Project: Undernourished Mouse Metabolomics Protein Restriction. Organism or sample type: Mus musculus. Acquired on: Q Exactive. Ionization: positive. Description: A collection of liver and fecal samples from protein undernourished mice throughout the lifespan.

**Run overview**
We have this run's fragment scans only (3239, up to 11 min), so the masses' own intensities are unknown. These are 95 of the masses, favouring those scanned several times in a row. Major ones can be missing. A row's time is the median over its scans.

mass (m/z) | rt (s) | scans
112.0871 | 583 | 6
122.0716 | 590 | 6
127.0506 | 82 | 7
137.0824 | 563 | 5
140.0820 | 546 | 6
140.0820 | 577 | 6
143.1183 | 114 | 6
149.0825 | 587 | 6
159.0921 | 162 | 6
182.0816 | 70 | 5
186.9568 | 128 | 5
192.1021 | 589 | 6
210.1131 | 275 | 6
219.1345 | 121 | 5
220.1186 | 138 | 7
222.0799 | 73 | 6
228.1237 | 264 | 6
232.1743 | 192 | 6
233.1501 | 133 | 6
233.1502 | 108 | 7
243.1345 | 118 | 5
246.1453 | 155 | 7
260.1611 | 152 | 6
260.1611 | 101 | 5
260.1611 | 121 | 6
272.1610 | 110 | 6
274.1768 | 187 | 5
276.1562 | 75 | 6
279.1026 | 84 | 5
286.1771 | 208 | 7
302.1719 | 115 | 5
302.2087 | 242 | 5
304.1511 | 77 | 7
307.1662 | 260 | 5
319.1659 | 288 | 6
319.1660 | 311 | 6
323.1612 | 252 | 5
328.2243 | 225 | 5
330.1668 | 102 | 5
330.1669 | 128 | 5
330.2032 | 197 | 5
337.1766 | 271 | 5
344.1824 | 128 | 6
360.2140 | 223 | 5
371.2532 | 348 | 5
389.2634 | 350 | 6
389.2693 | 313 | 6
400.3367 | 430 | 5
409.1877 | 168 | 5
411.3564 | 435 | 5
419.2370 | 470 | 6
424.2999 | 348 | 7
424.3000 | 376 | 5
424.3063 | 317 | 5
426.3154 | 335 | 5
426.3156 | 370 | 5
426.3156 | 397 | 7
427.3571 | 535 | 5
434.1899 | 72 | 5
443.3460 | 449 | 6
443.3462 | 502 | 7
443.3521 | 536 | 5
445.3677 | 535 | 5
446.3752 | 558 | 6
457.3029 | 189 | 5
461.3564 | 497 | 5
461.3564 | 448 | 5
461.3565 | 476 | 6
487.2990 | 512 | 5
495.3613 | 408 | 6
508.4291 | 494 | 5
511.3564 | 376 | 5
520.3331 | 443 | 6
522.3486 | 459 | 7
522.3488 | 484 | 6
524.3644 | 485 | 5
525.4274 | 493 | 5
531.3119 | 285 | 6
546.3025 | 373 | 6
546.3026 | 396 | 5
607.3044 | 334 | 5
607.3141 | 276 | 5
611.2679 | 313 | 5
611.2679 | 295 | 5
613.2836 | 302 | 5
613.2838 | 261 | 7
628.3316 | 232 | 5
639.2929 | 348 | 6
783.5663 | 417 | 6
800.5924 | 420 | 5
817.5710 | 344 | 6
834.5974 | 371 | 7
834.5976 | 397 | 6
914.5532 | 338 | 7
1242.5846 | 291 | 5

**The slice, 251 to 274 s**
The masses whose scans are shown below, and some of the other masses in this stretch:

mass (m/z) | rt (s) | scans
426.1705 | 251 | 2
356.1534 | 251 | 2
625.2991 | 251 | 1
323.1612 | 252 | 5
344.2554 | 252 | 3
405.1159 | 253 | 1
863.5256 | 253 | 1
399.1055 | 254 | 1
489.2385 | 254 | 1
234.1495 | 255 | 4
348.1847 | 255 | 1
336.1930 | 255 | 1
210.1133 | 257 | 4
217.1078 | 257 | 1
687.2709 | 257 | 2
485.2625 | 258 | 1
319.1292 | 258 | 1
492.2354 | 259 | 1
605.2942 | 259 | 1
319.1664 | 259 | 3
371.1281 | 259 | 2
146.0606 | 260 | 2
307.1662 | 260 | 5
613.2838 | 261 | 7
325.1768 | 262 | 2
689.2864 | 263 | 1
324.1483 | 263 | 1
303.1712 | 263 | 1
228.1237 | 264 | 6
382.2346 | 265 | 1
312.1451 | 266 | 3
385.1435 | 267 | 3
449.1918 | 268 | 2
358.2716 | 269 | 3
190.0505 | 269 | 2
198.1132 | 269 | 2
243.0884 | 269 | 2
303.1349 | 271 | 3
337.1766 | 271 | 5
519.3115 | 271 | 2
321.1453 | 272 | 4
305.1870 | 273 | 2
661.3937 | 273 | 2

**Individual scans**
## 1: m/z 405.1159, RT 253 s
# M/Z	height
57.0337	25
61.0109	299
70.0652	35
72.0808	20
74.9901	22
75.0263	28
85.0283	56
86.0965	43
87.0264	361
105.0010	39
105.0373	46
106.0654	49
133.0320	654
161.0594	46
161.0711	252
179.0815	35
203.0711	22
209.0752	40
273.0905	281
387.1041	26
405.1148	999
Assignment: Tentative formulas, best first: C16H25N2O6S2+ 0.71; C19H22ClN4O2S+ 0.14. Top candidate: [M+H]+ of C16H24N2O6S2. Assuming C16H25N2O6S2+: assigned product ions: 133.0320 C5H9O2S+, 87.0264 C4H7S+.

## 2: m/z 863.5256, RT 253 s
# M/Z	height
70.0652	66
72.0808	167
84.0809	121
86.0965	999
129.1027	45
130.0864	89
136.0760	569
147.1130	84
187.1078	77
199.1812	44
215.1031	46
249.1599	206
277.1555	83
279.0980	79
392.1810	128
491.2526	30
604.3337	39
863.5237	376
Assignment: Low-mass fragments fit 136.0760 C8H10NO+, 130.0864 C6H12NO2+, 86.0965 C5H12N+, 84.0809 C5H10N+, 72.0808 C4H10N+.

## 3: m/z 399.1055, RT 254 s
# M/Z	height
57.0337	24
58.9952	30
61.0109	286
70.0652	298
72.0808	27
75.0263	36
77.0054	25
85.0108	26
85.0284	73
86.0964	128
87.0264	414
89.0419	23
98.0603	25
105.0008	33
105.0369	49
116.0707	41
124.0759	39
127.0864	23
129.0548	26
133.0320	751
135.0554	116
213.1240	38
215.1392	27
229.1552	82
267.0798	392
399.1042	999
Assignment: Best ion formula, uncertain: C17H23N2O5S2+.
Ranked candidates for C17H22N2O5S2 [M+H]+:
  CCOC(=O)SCCOc1ccc(-c2nc(N)sc2C(=O)C(C)(C)C)o1: 0.21
  none of these: 0.79

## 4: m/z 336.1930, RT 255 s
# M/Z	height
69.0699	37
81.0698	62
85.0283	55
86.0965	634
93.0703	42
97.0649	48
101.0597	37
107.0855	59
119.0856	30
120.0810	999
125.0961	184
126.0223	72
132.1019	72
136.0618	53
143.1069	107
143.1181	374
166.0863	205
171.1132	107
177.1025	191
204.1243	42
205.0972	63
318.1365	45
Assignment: Fragment formulas: 143.1181 C7H15N2O+, 120.0810 C8H10N+, 86.0965 C5H12N+. Tentatively Gly-Leu-Phe, CC(C)CC(NC(=O)CN)C(=O)NC(Cc1ccccc1)C(=O)O or a related isomer (C17H25N3O4, [M+H]+).
Ranked candidates for C17H25N3O4 [M+H]+:
  Gly-Leu-Phe, CC(C)CC(NC(=O)CN)C(=O)NC(Cc1ccccc1)C(=O)O: 0.29
  Gly-Phe-Leu, CC(C)CC(NC(=O)C(Cc1ccccc1)NC(=O)CN)C(=O)O: 0.05
  Gly-Phe-Ile, CCC(C)C(NC(=O)C(Cc1ccccc1)NC(=O)CN)C(=O)O: 0.05
  Gly-Ile-Phe, CCC(C)C(NC(=O)CN)C(=O)NC(Cc1ccccc1)C(=O)O: 0.05
  none of these: 0.56

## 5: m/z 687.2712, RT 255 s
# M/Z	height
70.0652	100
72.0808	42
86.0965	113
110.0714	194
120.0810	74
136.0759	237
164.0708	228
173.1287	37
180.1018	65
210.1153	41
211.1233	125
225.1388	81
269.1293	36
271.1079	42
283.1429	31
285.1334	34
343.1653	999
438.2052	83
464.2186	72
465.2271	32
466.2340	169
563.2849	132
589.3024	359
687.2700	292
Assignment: Tentative formulas, best first: C33H43N4O10S+ 0.19. Low-mass fragments fit 136.0759 C8H10NO+, 120.0810 C8H10N+, 110.0714 C5H8N3+, 86.0965 C5H12N+, 70.0652 C4H8N+.

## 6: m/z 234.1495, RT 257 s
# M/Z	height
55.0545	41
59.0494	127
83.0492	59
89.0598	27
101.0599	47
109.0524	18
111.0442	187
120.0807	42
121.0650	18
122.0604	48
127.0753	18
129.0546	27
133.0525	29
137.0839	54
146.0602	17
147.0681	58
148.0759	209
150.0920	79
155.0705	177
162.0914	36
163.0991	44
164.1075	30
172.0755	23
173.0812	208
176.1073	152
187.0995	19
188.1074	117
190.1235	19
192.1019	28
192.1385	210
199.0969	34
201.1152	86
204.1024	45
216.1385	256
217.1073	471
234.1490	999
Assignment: Peaks explained: 216.1385 C14H18NO+, 192.1385 C12H18NO+. The ion is C14H20NO2+.

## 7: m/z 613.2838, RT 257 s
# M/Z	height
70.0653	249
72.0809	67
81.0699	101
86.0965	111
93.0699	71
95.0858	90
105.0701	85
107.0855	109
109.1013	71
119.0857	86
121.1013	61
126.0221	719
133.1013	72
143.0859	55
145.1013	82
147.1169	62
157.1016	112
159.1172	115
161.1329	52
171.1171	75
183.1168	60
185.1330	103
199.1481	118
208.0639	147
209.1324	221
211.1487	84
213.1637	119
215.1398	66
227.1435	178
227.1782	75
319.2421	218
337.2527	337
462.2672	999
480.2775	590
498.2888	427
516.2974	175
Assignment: Fragment formulas: 227.1435 C16H19O+, 213.1637 C16H21+, 208.0639 C7H14NO4S+, 199.1481 C15H19+, 126.0221 C2H8NO3S+, 70.0653 C4H8N+. Tentatively 3-Sulfocholyltaurine, CC(CCC(=O)NCCS(=O)(=O)O)C1CCC2C3C(O)CC4CC(OS(=O)(=O)O)CCC4(C)C3CC(O)C12C or a related isomer (C26H45NO10S2, [M+NH4]+). Likely class: Steroids and steroid derivatives.
Ranked candidates for C26H45NO10S2 [M+NH4]+:
  3-Sulfocholyltaurine, CC(CCC(=O)NCCS(=O)(=O)O)C1CCC2C3C(O)CC4CC(OS(=O)(=O)O)CCC4(C)C3CC(O)C12C: 0.26
  CC(CCC(=O)NCCS(=O)(=O)O)C1CCC2C3C(OS(=O)(=O)O)CC4CC(O)CCC4(C)C3CC(O)C12C: 0.16
  none of these: 0.58

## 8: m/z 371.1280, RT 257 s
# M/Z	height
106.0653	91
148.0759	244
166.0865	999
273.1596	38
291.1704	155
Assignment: Tentative formulas, best first: C16H23N2O6S+ 0.69. Top candidate: [M+H]+ of C16H22N2O6S. Assuming C16H23N2O6S+: assigned ions: 291.1704 C16H23N2O3+, 166.0865 C9H12NO2+, 148.0759 C9H10NO+, 106.0653 C7H8N+. Mass differences fit SO3 to 291.1704.

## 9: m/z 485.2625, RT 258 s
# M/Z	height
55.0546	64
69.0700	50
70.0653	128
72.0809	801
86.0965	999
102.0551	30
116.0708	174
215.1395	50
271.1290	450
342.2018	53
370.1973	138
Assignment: Tentative formulas, best first: C22H37N4O8+ 0.10. Low-mass fragments fit 116.0708 C5H10NO2+, 86.0965 C5H12N+, 72.0809 C4H10N+, 70.0653 C4H8N+, 55.0546 C4H7+.

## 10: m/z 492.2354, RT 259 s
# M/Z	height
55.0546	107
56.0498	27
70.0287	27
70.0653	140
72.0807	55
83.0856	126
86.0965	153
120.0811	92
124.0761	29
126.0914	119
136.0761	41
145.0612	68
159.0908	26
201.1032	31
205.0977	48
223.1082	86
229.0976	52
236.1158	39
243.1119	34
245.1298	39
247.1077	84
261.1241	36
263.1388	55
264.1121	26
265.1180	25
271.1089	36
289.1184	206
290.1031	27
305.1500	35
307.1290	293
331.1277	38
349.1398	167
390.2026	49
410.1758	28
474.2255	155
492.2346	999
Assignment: Tentative formulas, best first: C24H34N3O8+ 0.81. Top candidate: [M+H]+ of C24H33N3O8. Assuming C24H34N3O8+: fragment formulas: 307.1290 C15H19N2O5+, 289.1184 C15H17N2O4+. Mass differences fit H2O to 474.2255.

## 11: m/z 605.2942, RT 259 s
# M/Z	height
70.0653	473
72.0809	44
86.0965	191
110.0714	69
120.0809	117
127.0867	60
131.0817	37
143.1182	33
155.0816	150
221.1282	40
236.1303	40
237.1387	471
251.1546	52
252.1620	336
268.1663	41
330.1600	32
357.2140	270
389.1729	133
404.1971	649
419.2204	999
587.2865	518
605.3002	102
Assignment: Low-mass fragments fit 155.0816 C7H11N2O2+, 120.0809 C8H10N+, 110.0714 C5H8N3+, 86.0965 C5H12N+, 70.0653 C4H8N+.

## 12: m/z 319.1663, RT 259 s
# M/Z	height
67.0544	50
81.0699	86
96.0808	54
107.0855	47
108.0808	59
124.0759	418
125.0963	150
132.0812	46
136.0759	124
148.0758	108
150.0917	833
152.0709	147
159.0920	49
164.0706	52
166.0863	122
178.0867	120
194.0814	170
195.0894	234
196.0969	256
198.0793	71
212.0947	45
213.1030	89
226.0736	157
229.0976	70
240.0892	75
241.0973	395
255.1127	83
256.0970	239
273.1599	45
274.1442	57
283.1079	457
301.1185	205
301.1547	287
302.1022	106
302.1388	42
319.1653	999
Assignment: Peaks explained: 301.1547 C17H21N2O3+, 241.0973 C14H13N2O2+, 150.0917 C9H12NO+, 124.0759 C7H10NO+. C17H23N2O4+; most likely C17H22N2O4 as [M+H]+. No structure assigned.

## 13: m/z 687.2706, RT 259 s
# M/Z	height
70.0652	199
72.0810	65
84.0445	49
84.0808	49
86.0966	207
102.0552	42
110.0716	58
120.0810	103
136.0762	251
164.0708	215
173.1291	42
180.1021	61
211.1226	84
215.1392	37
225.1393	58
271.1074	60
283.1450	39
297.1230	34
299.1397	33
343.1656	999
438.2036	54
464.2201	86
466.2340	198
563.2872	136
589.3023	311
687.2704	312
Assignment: Tentative formulas, best first: C33H43N4O10S+ 0.18. Low-mass fragments fit 136.0762 C8H10NO+, 120.0810 C8H10N+, 86.0966 C5H12N+, 72.0810 C4H10N+, 70.0652 C4H8N+.

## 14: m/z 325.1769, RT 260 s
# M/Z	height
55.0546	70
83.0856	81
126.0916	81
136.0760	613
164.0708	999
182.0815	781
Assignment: Best ion formula, uncertain: C16H25N2O5+. Another ion of the same compound would help confirm this.

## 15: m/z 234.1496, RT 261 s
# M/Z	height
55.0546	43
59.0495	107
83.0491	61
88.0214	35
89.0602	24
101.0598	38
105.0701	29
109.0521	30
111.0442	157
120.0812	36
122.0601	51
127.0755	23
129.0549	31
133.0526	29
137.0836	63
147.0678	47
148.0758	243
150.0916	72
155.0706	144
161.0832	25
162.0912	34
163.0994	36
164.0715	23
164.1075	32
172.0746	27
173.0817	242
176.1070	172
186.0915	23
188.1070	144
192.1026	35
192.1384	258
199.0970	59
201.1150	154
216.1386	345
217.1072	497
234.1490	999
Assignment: Peaks explained: 216.1386 C14H18NO+, 192.1384 C12H18NO+, 148.0758 C9H10NO+. The ion is C14H20NO2+.

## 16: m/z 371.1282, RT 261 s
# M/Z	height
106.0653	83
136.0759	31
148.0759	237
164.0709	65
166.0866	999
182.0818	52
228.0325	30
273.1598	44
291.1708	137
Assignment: Tentative formulas, best first: C16H23N2O6S+ 0.78. Top candidate: [M+H]+ of C16H22N2O6S. Assuming C16H23N2O6S+: peaks explained: 291.1708 C16H23N2O3+, 182.0818 C9H12NO3+, 166.0866 C9H12NO2+, 164.0709 C9H10NO2+, 148.0759 C9H10NO+, 106.0653 C7H8N+. Mass differences fit SO3 to 291.1708.

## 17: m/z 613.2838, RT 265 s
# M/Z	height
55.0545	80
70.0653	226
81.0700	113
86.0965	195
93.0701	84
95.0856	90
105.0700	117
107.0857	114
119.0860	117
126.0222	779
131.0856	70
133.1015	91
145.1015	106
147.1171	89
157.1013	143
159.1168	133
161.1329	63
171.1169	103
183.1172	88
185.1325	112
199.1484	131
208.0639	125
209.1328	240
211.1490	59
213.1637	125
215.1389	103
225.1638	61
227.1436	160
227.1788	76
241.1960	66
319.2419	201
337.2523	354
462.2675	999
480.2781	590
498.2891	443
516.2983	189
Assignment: Assigned ions: 126.0222 C2H8NO3S+, 86.0965 C5H12N+, 70.0653 C4H8N+. The ion is C26H49N2O10S2+.

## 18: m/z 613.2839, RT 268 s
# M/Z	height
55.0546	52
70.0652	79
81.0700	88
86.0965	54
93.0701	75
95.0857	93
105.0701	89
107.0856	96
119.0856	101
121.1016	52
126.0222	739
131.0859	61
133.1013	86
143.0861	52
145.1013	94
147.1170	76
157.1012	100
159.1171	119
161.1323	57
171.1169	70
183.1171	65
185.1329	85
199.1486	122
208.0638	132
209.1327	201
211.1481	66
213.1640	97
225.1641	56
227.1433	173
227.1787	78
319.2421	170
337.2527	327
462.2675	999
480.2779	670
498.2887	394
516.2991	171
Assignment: Assigned product ions: 516.2991 C26H46NO7S+, 227.1433 C16H19O+, 208.0638 C7H14NO4S+, 126.0222 C2H8NO3S+. The ion is C26H49N2O10S2+.

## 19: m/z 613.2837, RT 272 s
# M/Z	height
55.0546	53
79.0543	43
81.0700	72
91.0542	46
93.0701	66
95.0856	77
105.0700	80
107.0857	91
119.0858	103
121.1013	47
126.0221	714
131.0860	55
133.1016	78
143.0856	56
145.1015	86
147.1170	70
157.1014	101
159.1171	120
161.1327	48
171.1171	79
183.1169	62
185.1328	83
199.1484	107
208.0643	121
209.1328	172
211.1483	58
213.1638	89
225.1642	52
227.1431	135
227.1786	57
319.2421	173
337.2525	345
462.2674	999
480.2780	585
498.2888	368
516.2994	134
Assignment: Fragments: 516.2994 C26H46NO7S+, 227.1431 C16H19O+, 126.0221 C2H8NO3S+. The ion is C26H49N2O10S2+. Likely class: Steroids and steroid derivatives.

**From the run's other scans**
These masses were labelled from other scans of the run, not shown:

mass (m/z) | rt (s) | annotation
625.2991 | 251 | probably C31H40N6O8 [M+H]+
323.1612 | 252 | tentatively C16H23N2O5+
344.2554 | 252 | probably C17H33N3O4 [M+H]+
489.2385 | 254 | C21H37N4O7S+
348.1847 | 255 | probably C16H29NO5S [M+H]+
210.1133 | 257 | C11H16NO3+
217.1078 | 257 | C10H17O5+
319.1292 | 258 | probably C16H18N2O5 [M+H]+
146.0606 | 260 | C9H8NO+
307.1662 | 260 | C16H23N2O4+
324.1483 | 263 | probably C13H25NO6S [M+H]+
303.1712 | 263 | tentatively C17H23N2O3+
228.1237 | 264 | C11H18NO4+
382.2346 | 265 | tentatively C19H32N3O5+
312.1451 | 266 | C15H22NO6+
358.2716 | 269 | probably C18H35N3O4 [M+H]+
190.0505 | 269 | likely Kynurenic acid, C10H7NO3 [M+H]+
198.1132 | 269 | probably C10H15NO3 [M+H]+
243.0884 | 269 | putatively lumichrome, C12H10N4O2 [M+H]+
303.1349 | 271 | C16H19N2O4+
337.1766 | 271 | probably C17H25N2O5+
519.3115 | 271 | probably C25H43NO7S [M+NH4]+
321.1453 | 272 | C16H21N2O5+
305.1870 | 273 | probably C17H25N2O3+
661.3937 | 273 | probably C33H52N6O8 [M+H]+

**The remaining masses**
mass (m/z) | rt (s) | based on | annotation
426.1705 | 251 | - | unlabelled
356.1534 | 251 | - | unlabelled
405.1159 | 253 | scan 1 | unlabelled
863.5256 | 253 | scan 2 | unlabelled
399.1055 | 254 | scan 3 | tentatively C17H23N2O5S2+
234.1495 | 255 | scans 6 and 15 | C14H20NO2+
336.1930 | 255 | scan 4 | tentatively Gly-Leu-Phe or an isomer, C17H25N3O4 [M+H]+
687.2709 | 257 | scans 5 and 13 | unlabelled
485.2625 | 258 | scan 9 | unlabelled
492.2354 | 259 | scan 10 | unlabelled
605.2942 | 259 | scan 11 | unlabelled
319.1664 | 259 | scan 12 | probably C17H22N2O4 [M+H]+
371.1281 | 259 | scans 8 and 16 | unlabelled
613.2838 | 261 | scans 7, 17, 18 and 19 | tentatively 3-Sulfocholyltaurine or an isomer, C26H45NO10S2 [M+NH4]+
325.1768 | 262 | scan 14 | tentatively C16H25N2O5+
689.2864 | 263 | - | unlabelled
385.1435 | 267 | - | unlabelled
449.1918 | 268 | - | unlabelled